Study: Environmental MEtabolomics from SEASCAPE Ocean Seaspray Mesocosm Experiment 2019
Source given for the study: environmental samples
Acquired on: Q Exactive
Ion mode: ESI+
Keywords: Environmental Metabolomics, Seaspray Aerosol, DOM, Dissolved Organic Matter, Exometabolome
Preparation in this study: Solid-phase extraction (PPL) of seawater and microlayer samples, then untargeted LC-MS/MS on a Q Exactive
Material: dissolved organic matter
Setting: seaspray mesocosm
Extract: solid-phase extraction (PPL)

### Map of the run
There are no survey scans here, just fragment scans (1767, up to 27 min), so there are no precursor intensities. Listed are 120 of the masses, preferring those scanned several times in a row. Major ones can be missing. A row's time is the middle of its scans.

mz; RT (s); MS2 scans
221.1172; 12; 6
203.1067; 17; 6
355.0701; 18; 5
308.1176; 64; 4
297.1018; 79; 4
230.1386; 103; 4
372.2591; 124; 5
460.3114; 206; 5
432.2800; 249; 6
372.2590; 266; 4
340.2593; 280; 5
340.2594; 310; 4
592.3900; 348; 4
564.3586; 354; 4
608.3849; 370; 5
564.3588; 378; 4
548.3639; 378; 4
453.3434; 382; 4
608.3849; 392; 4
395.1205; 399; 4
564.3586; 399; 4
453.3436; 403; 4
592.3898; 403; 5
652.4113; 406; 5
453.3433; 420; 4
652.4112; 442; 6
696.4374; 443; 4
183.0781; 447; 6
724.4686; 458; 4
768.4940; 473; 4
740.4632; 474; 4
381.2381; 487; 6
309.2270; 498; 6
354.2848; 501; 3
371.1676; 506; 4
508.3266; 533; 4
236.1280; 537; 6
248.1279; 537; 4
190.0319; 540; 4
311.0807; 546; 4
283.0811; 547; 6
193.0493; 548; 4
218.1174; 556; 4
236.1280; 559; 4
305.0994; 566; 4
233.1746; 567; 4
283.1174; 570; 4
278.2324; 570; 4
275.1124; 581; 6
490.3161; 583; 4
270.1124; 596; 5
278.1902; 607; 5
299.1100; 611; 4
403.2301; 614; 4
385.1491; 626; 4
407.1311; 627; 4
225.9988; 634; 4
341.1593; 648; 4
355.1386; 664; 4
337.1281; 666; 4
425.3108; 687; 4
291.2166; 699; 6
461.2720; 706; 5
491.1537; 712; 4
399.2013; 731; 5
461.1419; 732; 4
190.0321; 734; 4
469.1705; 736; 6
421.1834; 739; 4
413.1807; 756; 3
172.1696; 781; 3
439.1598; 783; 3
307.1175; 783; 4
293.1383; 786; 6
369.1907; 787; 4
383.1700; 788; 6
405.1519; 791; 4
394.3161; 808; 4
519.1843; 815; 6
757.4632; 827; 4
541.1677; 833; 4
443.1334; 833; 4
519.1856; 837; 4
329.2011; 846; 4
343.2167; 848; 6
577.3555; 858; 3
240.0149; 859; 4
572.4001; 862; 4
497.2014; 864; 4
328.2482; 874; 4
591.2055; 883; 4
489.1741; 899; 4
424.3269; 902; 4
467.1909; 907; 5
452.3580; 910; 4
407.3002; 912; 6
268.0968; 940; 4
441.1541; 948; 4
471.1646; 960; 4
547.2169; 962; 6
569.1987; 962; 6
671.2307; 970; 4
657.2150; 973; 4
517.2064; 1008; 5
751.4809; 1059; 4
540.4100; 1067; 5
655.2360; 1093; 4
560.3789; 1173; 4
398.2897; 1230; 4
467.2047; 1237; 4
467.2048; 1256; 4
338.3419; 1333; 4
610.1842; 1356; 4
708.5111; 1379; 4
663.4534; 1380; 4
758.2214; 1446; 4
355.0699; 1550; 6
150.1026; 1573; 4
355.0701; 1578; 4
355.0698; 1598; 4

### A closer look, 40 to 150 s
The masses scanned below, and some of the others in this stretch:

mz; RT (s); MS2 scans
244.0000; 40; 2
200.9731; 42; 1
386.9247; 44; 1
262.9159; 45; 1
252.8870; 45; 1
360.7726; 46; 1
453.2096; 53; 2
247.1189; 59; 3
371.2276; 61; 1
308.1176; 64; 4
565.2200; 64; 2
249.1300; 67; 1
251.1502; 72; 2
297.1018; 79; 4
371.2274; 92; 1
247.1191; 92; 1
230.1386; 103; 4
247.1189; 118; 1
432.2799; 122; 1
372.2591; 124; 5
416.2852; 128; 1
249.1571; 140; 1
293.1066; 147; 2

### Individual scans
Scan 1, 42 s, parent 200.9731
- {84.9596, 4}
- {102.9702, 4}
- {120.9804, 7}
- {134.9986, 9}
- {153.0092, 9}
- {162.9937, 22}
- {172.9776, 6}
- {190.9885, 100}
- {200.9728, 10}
Likely calcium adduct ion: CaC8H3NO3+. Estimated probability 0.93.

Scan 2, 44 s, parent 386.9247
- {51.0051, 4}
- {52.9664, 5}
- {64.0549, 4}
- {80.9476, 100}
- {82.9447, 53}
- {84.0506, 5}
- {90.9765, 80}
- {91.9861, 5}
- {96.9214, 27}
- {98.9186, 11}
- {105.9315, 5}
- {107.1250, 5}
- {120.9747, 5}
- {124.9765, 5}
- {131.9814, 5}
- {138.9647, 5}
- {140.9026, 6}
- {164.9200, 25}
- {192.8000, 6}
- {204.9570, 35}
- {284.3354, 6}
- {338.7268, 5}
Likely inorganic or metal-containing ion. Estimated probability 0.80.

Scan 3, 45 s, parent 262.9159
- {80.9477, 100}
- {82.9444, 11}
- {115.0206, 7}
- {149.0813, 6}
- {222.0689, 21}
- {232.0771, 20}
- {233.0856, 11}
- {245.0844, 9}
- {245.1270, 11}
Likely inorganic or metal-containing ion. Estimated probability 0.80.

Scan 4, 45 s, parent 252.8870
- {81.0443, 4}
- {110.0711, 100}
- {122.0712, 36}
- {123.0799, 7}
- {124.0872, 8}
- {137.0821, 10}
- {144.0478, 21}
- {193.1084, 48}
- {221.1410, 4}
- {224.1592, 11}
No confident match or formula.

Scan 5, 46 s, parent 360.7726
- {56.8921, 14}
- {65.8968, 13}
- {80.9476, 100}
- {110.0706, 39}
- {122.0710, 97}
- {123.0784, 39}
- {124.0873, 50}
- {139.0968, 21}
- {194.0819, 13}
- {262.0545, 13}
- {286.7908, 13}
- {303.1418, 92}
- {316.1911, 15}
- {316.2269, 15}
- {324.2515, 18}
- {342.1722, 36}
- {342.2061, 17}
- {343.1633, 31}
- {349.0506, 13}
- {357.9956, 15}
Likely inorganic or metal-containing ion. This scan alone may not settle the call. Estimated probability 0.78.

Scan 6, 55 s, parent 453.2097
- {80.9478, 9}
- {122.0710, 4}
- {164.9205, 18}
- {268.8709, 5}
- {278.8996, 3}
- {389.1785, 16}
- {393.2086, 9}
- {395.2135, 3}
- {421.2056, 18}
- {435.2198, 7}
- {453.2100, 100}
Tentative composition C18H38KO10+. Another ion of the same compound would help confirm this.

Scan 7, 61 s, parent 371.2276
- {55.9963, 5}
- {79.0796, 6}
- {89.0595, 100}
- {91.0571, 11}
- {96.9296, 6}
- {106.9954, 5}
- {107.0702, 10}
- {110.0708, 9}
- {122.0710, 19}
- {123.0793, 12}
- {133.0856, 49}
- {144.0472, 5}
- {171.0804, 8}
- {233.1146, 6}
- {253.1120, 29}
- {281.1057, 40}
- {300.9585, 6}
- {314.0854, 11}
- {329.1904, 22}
Likely Octaethylene glycol, OCCOCCOCCOCCOCCOCCOCCOCCO (C16H34O9, [M+H]+). Estimated probability 0.85.
Possible structures for C16H34O9 [M+H]+ (probability):
Octaethylene glycol, OCCOCCOCCOCCOCCOCCOCCOCCO (0.85)
not listed (0.15)
Annotated peaks:
171.0804: C12H11O+
133.0856: C6H13O3+ from *CCOCCOCCO
123.0793: C8H11O+
107.0702: C4H11O3+ from *OCCOCCO
89.0595: C4H9O2+ from *CCOCCO

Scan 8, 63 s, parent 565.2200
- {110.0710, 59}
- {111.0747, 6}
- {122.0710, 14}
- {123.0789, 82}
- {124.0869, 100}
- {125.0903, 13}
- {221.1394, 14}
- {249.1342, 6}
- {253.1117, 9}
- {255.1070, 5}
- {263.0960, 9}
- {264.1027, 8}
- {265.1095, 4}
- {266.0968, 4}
Low-mass fragments fit 124.0869 C6H10N3+, 122.0710 C6H8N3+, 110.0710 C5H8N3+.

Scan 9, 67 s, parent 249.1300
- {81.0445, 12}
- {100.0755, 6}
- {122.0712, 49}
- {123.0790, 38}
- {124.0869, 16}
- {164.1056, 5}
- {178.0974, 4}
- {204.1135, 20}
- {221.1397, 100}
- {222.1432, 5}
Unassigned.

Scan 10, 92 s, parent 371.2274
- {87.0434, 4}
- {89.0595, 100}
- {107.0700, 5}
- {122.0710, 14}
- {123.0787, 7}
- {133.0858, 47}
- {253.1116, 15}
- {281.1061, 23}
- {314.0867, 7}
Likely Octaethylene glycol, OCCOCCOCCOCCOCCOCCOCCOCCO (C16H34O9, [M+H]+). Estimated probability 0.86.
Possible structures for C16H34O9 [M+H]+ (probability):
Octaethylene glycol, OCCOCCOCCOCCOCCOCCOCCOCCO (0.86)
not listed (0.14)
Annotated peaks:
133.0858: C6H13O3+ from *CCOCCOCCO
107.0700: C4H11O3+ from *OCCOCCO
89.0595: C4H9O2+ from *CCOCCO
87.0434: C4H7O2+

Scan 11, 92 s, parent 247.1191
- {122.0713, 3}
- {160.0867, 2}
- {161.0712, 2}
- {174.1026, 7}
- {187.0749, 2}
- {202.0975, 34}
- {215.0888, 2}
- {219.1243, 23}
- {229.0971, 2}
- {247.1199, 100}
Likely formula C12H14N4O2 ([M+H]+, ion C12H15N4O2+). Estimated probability 0.75.
Annotated peaks:
247.1199: C12H15N4O2+ (precursor)
219.1243: C11H15N4O+ loss of CO
202.0975: C11H12N3O+ loss of CH3NO
174.1026: C10H12N3+ loss of C2H3NO2
161.0712: C9H9N2O+ loss of C3H6N2O
160.0867: C9H10N3+ loss of C3H5NO2
122.0713: C6H8N3+

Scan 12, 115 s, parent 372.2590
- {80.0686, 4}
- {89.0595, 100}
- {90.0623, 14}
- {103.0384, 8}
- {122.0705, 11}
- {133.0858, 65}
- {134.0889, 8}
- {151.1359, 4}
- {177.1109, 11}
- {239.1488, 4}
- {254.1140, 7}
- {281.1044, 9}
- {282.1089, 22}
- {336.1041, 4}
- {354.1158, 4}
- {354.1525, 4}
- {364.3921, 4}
[M+NH4]+ of C16H34O8; best candidate, uncertain: CCOCCOCCOCCOCCOCCOCCOCCO. Estimated probability 0.50. Class: Organooxygen compounds.
Possible structures for C16H34O8 [M+NH4]+ (probability):
CCOCCOCCOCCOCCOCCOCCOCCO (0.50)
OCCOCCOCCOCCCCOCCOCCOCCO (0.05)
not listed (0.45)
Annotated peaks:
239.1488: C10H23O6+
133.0858: C6H13O3+
103.0384: C4H7O3+
89.0595: C4H9O2+

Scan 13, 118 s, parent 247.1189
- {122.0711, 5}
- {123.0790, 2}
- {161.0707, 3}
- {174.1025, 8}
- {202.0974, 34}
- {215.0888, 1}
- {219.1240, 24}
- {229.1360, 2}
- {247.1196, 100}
Likely formula C12H14N4O2 ([M+H]+, ion C12H15N4O2+). Estimated probability 0.75.
Annotated peaks:
247.1196: C12H15N4O2+ (precursor)
219.1240: C11H15N4O+ loss of CO
202.0974: C11H12N3O+ loss of CH3NO
174.1025: C10H12N3+ loss of C2H3NO2
161.0707: C9H9N2O+ loss of C3H6N2O
122.0711: C6H8N3+

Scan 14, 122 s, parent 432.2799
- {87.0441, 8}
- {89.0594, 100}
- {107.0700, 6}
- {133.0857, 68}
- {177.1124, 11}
Likely Nonaethylene glycol, OCCOCCOCCOCCOCCOCCOCCOCCOCCO (C18H38O10, [M+NH4]+). Estimated probability 0.85.
Possible structures for C18H38O10 [M+NH4]+ (probability):
Nonaethylene glycol, OCCOCCOCCOCCOCCOCCOCCOCCOCCO (0.85)
not listed (0.15)
Annotated peaks:
177.1124: C8H17O4+ from *CCOCCOCCOCCO
133.0857: C6H13O3+ from *CCOCCOCCO
107.0700: C4H11O3+ from *OCCOCCO
89.0594: C4H9O2+ from *CCOCCO
87.0441: C4H7O2+

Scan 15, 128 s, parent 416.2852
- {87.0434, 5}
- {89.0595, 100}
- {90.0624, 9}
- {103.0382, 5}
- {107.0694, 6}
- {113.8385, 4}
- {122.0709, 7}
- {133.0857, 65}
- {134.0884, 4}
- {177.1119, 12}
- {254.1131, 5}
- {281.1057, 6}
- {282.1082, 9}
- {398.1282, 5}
Likely formula C18H38O9 ([M+NH4]+, ion C18H42NO9+). Estimated probability 0.95.
Possible structures for C18H38O9 [M+NH4]+ (probability):
3,6,9,12,15,18,21,24-octaoxahexacosan-1-ol, CCOCCOCCOCCOCCOCCOCCOCCOCCO (0.22)
OCCOCCOCCOCCCCOCCOCCOCCOCCO (0.11)
not listed (0.67)
Annotated peaks:
177.1119: C8H17O4+
133.0857: C6H13O3+
107.0694: C4H11O3+
103.0382: C4H7O3+
89.0595: C4H9O2+
87.0434: C4H7O2+

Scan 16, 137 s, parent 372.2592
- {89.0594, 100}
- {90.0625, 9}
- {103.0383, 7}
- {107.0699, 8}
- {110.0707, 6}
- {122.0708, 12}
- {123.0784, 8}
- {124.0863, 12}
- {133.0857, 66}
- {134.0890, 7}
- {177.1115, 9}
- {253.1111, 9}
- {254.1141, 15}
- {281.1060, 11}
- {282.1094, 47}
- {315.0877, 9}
[M+NH4]+ of C16H34O8; best candidate, uncertain: CCOCCOCCOCCOCCOCCOCCOCCO. Estimated probability 0.51. Class: Organooxygen compounds.
Possible structures for C16H34O8 [M+NH4]+ (probability):
CCOCCOCCOCCOCCOCCOCCOCCO (0.51)
OCCOCCOCCOCCCCOCCOCCOCCO (0.05)
not listed (0.44)
Annotated peaks:
177.1115: C8H17O4+
133.0857: C6H13O3+
107.0699: C4H11O3+
103.0383: C4H7O3+
89.0594: C4H9O2+

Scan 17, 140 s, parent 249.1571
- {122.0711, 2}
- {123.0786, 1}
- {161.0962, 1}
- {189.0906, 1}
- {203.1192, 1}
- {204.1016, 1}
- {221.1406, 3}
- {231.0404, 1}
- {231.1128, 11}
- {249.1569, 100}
Composition C12H22N2NaO2+; not identified further. Another ion of the same compound would help confirm this.

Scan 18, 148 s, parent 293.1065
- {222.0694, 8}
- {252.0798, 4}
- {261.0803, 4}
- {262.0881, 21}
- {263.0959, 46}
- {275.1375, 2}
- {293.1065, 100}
Formula C13H16N4O2S ([M+H]+), rings plus double bonds: 8. No structure assigned.
Annotated peaks:
293.1065: C13H17N4O2S+ (precursor)
263.0959: C12H15N4OS+ loss of CH2O
262.0881: C12H14N4OS+•
261.0803: C12H13N4OS+ loss of CH4O
252.0798: C11H14N3O2S+ loss of C2H3N
222.0694: C10H12N3OS+ loss of C3H5NO

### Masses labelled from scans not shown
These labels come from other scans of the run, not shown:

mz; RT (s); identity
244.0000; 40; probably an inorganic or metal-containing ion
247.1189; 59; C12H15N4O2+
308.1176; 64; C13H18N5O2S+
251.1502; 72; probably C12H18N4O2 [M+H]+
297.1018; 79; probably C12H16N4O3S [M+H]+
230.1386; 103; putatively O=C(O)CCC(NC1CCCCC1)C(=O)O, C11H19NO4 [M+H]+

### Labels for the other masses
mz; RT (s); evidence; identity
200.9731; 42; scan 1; probably a calcium adduct ion
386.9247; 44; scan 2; probably an inorganic or metal-containing ion
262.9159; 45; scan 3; probably an inorganic or metal-containing ion
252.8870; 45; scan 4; no label
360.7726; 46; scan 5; probably an inorganic or metal-containing ion
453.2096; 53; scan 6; tentatively C18H38KO10+
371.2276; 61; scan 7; likely Octaethylene glycol, C16H34O9 [M+H]+, usually a lab contaminant
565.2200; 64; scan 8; no label
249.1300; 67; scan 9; no label
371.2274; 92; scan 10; likely Octaethylene glycol, C16H34O9 [M+H]+, usually a lab contaminant
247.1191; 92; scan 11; probably C12H14N4O2 [M+H]+
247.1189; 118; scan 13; probably C12H14N4O2 [M+H]+
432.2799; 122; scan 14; likely Nonaethylene glycol, C18H38O10 [M+NH4]+, usually a lab contaminant
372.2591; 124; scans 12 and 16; tentatively CCOCCOCCOCCOCCOCCOCCOCCO, C16H34O8 [M+NH4]+, usually a lab contaminant
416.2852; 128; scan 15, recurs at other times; probably C18H38O9 [M+NH4]+ (perhaps background, or a peak's tail)
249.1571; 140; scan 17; probably C12H22N2NaO2+
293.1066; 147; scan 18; probably C13H16N4O2S [M+H]+